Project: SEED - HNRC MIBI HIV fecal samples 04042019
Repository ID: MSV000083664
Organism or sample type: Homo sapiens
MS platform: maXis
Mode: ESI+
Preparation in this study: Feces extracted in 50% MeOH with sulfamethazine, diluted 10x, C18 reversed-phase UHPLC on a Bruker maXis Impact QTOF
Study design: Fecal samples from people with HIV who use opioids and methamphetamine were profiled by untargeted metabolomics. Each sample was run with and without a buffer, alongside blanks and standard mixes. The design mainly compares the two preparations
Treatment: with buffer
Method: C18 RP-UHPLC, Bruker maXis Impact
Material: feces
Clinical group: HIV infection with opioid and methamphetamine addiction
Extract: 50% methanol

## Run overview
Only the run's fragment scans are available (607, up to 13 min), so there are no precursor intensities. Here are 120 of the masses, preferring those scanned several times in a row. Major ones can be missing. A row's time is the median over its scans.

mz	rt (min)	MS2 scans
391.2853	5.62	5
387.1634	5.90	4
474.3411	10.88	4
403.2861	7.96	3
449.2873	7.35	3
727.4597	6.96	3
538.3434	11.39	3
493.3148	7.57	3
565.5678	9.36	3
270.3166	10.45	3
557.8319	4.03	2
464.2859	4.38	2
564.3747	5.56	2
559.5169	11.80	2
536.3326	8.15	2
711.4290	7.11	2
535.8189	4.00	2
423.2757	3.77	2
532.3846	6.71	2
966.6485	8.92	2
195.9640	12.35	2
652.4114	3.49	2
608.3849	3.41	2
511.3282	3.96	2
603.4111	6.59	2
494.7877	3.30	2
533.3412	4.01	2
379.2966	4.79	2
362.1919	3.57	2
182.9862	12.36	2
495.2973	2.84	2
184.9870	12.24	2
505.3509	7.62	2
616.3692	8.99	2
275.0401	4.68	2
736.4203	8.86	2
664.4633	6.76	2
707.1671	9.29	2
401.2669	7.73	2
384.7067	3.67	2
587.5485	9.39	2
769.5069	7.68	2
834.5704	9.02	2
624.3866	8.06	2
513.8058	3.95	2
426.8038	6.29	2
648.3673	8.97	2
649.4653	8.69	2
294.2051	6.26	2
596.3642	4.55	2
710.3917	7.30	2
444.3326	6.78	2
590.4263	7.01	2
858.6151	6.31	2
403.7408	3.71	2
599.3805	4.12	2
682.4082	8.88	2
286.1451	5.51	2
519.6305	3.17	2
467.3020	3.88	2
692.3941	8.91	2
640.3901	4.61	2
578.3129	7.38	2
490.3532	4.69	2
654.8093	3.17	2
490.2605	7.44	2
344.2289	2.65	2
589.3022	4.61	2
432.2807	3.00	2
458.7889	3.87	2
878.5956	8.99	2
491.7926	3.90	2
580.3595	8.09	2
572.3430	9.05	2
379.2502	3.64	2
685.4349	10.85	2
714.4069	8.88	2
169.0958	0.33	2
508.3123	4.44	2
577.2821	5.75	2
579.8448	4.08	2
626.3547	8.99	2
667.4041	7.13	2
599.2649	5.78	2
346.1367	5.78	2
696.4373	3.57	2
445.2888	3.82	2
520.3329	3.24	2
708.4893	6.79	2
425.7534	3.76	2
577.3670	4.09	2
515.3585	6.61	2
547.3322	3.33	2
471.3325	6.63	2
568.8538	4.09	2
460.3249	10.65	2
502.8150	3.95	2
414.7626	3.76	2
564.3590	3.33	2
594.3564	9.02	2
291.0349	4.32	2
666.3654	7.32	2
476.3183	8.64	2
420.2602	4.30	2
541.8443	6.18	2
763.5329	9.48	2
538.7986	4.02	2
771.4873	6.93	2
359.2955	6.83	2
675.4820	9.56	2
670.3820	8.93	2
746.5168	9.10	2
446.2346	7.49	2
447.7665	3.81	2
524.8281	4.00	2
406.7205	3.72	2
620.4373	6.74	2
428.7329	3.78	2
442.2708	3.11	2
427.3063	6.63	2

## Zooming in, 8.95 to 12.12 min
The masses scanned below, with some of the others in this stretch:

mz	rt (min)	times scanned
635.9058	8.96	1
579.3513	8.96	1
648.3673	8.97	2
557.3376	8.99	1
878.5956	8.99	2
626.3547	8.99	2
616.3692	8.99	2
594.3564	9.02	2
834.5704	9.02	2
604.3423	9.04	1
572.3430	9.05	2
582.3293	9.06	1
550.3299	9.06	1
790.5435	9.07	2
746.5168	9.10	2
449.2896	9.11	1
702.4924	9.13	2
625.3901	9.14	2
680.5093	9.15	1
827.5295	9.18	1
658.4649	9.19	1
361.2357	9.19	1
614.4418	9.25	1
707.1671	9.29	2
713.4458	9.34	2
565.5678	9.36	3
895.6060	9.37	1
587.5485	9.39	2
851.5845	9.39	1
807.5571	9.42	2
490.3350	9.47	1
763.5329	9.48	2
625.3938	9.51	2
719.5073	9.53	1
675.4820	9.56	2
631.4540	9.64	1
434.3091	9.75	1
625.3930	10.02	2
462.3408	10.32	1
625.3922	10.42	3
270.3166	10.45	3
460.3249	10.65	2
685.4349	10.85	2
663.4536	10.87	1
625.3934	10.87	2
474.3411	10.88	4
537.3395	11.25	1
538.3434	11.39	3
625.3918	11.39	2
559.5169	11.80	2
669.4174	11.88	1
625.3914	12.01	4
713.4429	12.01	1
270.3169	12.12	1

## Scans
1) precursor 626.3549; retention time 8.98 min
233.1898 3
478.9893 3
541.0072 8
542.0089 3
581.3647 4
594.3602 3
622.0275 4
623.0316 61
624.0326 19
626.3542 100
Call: Tentative composition C32H52NO11+. This scan alone may not settle the call.

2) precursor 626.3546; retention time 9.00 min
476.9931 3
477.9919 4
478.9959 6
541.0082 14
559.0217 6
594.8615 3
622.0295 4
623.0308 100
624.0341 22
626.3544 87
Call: Tentative composition C32H52NO11+. This scan alone may not settle the call.

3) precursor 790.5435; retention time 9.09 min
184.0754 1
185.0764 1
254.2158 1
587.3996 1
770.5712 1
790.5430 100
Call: Tentative composition C45H77NO8P+. Estimated probability 0.74.
Peaks:
- m/z 184.0754 C5H15NO4P+
- m/z 790.5430 C45H77NO8P+ (precursor)

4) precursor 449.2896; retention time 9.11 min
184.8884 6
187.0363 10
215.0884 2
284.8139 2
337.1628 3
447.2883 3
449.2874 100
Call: Tentative composition C24H42NaO6+. Another ion of the same compound would help confirm this.

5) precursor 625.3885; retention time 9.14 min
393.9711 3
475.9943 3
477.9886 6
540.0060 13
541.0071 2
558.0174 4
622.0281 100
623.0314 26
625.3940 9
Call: Tentative composition C32H58NaO10+. Another ion of the same compound would help confirm this. Some main peaks are unassigned, so the spectrum may be mixed.

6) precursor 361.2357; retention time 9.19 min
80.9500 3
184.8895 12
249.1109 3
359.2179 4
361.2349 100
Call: Tentative composition C20H34NaO4+. This scan alone may not settle the call.

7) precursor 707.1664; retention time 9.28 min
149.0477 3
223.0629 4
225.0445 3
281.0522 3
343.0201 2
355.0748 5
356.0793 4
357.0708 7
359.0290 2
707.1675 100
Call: Likely siloxane background ion. This scan alone may not settle the call. Estimated probability 0.93.

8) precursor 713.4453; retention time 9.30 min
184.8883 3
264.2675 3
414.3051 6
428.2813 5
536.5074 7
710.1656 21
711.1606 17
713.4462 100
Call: Tentative composition C36H66NaO12+. Another ion of the same compound would help confirm this.

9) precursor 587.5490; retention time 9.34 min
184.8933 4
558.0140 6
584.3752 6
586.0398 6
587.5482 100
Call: Ion formula C36H72N2NaO2+; adduct and structure open. Another ion of the same compound would help confirm this.

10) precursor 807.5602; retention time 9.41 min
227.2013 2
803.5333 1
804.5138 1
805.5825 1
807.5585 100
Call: Ion formula C44H80NaO11+; adduct and structure open. Another ion of the same compound would help confirm this.

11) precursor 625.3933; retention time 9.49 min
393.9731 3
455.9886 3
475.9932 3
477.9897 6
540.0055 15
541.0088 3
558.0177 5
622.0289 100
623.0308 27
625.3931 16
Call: Ion formula C32H58NaO10+; adduct and structure open. Another ion of the same compound would help confirm this. Some main peaks are unassigned, so the spectrum may be mixed.

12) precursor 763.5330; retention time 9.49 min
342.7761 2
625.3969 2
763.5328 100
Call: Ion formula C42H76NaO10+; adduct and structure open. Another ion of the same compound would help confirm this.

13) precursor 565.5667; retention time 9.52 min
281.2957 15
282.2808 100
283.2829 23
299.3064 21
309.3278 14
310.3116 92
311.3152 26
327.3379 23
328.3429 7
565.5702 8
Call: Likely N-[2-(hexadecanoylamino)ethyl]octadecanamide, CCCCCCCCCCCCCCCCCC(=O)NCCNC(=O)CCCCCCCCCCCCCCC or a close isomer (C36H72N2O2, [M+H]+). Estimated probability 0.73. Class: Fatty Acyls.
Peaks:
- m/z 281.2957 C18H37N2+
- m/z 282.2808 C18H36NO+
- m/z 299.3064 C18H39N2O+
- m/z 309.3278 C20H41N2+
- m/z 310.3116 C20H40NO+
- m/z 327.3379 C20H43N2O+
- m/z 565.5702 C36H73N2O2+ (precursor)

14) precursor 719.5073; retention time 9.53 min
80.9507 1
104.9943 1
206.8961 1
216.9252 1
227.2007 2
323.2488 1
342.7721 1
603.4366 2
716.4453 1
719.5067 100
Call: Ion formula C40H72NaO9+; adduct and structure open. Another ion of the same compound would help confirm this.

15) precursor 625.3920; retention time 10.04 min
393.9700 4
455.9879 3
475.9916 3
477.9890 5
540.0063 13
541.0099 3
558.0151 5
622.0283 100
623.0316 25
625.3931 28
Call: Tentative composition C32H58NaO10+. Another ion of the same compound would help confirm this. Some main peaks are unassigned, so the spectrum may be mixed.

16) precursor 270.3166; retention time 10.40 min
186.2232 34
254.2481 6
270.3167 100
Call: Ion formula C18H40N+; adduct and structure open. Estimated probability 1.00. Class: Organonitrogen compounds.
Peaks:
- m/z 186.2232 C12H28N+ (loss of C6H12)
- m/z 270.3167 C18H40N+ (precursor)

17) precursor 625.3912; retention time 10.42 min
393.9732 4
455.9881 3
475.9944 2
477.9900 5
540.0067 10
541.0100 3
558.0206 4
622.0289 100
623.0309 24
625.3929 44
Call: Ion formula C32H58NaO10+; adduct and structure open. Another ion of the same compound would help confirm this. Some main peaks are unassigned, so the spectrum may be mixed.

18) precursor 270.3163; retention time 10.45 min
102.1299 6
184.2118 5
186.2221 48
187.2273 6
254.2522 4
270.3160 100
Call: Ion formula C18H40N+; adduct and structure open. Estimated probability 0.97. Class: Organonitrogen compounds. This scan alone may not settle the call.
Peaks:
- m/z 186.2221 C12H28N+ (loss of C6H12)
- m/z 270.3160 C18H40N+ (precursor)

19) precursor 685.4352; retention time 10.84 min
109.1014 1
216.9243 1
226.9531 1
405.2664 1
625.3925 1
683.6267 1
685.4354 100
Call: Ion formula C42H63NaO4P+; adduct and structure open. Another ion of the same compound would help confirm this.

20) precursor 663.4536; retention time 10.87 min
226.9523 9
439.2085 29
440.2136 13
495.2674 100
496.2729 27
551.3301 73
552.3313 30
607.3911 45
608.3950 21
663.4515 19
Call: C42H63O4P, seen as [M+H]+. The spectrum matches Tris(2,4-di-tert-butylphenyl)phosphate, CC(C)(C)c1ccc(OP(=O)(Oc2ccc(C(C)(C)C)cc2C(C)(C)C)Oc2ccc(C(C)(C)C)cc2C(C)(C)C)c(C(C)(C)C)c1 (MSI level 2).
Peaks:
- m/z 439.2085 C26H32O4P+
- m/z 495.2674 C30H40O4P+
- m/z 551.3301 C34H48O4P+
- m/z 607.3911 C38H56O4P+ (loss of C4H8)
- m/z 663.4515 C42H64O4P+ (precursor)

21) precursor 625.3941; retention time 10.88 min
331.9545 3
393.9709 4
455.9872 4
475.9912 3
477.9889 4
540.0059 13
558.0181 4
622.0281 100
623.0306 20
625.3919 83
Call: Ion formula C32H58NaO10+; adduct and structure open. Another ion of the same compound would help confirm this. Some main peaks are unassigned, so the spectrum may be mixed.

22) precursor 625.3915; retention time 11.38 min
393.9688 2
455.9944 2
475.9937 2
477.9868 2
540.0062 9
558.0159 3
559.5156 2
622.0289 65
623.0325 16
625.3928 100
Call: Tentative composition C32H58NaO10+. Another ion of the same compound would help confirm this.

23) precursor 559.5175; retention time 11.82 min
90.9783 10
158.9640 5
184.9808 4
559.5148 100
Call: Likely inorganic or metal-containing ion. This scan alone may not settle the call. Estimated probability 0.76.

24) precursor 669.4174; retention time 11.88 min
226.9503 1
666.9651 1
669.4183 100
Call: Tentative composition C34H62NaO11+. Another ion of the same compound would help confirm this.

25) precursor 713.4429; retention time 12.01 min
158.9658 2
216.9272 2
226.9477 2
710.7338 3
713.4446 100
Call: Tentative composition C36H66NaO12+. Another ion of the same compound would help confirm this.

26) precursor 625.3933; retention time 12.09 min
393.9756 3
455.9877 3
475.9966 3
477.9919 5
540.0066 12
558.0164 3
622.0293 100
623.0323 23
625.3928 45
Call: Ion formula C32H58NaO10+; adduct and structure open. Another ion of the same compound would help confirm this. Some main peaks are unassigned, so the spectrum may be mixed.

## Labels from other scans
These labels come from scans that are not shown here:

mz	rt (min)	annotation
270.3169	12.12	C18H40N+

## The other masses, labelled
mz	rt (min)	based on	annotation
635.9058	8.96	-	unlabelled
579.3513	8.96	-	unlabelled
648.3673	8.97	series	probably a PEG-type polymer or detergent, in a series with steps of C2H4O
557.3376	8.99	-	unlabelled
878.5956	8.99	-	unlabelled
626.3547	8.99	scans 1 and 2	tentatively C32H52NO11+, in a PEG-type series, so probably a contaminant
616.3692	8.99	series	probably a PEG-type polymer or detergent, in a series with steps of C2H4O
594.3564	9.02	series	probably a PEG-type polymer or detergent, in a series with steps of C2H4O
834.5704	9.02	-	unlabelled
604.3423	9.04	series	probably a PEG-type polymer or detergent, in a series with steps of C2H4O
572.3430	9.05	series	probably a PEG-type polymer or detergent, in a series with steps of C2H4O
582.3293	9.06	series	probably a PEG-type polymer or detergent, in a series with steps of C2H4O
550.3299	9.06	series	probably a PEG-type polymer or detergent, in a series with steps of C2H4O
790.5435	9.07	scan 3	tentatively C45H77NO8P+
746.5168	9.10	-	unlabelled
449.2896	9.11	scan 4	tentatively C24H42NaO6+
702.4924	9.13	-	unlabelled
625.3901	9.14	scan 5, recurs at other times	tentatively C32H58NaO10+ (the spectrum may be mixed) (perhaps background, or a peak's tail)
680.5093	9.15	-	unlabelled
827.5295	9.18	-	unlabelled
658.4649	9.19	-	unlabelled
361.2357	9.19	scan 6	tentatively C20H34NaO4+
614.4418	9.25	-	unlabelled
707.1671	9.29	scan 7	probably a siloxane background ion
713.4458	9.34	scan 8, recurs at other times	tentatively C36H66NaO12+ (perhaps background, or a peak's tail)
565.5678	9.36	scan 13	likely N-[2-(hexadecanoylamino)ethyl]octadecanamide or an isomer, C36H72N2O2 [M+H]+, usually a lab contaminant
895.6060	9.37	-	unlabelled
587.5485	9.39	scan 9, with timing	probably [M+Na]+ of the molecule that gives 565.5678 (likely N-[2-(hexadecanoylamino)ethyl]octadecanamide or an isomer), usually a lab contaminant
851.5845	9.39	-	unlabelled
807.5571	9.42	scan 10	probably C44H80NaO11+
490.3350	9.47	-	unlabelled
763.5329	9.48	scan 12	probably C42H76NaO10+
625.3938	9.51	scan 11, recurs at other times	probably C32H58NaO10+ (the spectrum may be mixed) (perhaps background, or a peak's tail)
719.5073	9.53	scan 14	probably C40H72NaO9+
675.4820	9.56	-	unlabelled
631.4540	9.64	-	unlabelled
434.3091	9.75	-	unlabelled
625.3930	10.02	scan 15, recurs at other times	tentatively C32H58NaO10+ (the spectrum may be mixed) (perhaps background, or a peak's tail)
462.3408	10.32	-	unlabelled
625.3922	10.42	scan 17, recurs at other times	probably C32H58NaO10+ (the spectrum may be mixed) (perhaps background, or a peak's tail)
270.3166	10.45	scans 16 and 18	C18H40N+
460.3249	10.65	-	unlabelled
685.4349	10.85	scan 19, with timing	probably [M+Na]+ of the molecule that gives 663.4536 (putatively Tris(2,4-di-tert-butylphenyl)phosphate), usually a lab contaminant
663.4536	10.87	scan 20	putatively Tris(2,4-di-tert-butylphenyl)phosphate, C42H63O4P [M+H]+, usually a lab contaminant
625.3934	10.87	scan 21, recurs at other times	probably C32H58NaO10+ (the spectrum may be mixed) (perhaps background, or a peak's tail)
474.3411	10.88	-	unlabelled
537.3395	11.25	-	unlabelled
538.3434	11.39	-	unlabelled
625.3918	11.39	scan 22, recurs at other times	tentatively C32H58NaO10+ (perhaps background, or a peak's tail)
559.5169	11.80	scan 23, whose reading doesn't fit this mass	unlabelled
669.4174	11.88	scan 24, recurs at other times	tentatively C34H62NaO11+ (perhaps background, or a peak's tail)
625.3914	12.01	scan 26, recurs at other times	probably C32H58NaO10+ (the spectrum may be mixed) (perhaps background, or a peak's tail)
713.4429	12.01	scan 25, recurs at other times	tentatively C36H66NaO12+ (perhaps background, or a peak's tail)

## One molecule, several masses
- At 9.36 min, 2 masses probably come from one molecule, likely N-[2-(hexadecanoylamino)ethyl]octadecanamide or an isomer (C36H72N2O2), usually a lab contaminant: 565.5678 [M+H]+ and 587.5485 [M+Na]+.
- At 10.87 min, 2 masses probably come from one molecule, putatively Tris(2,4-di-tert-butylphenyl)phosphate (C42H63O4P), usually a lab contaminant: 663.4536 [M+H]+ and 685.4349 [M+Na]+.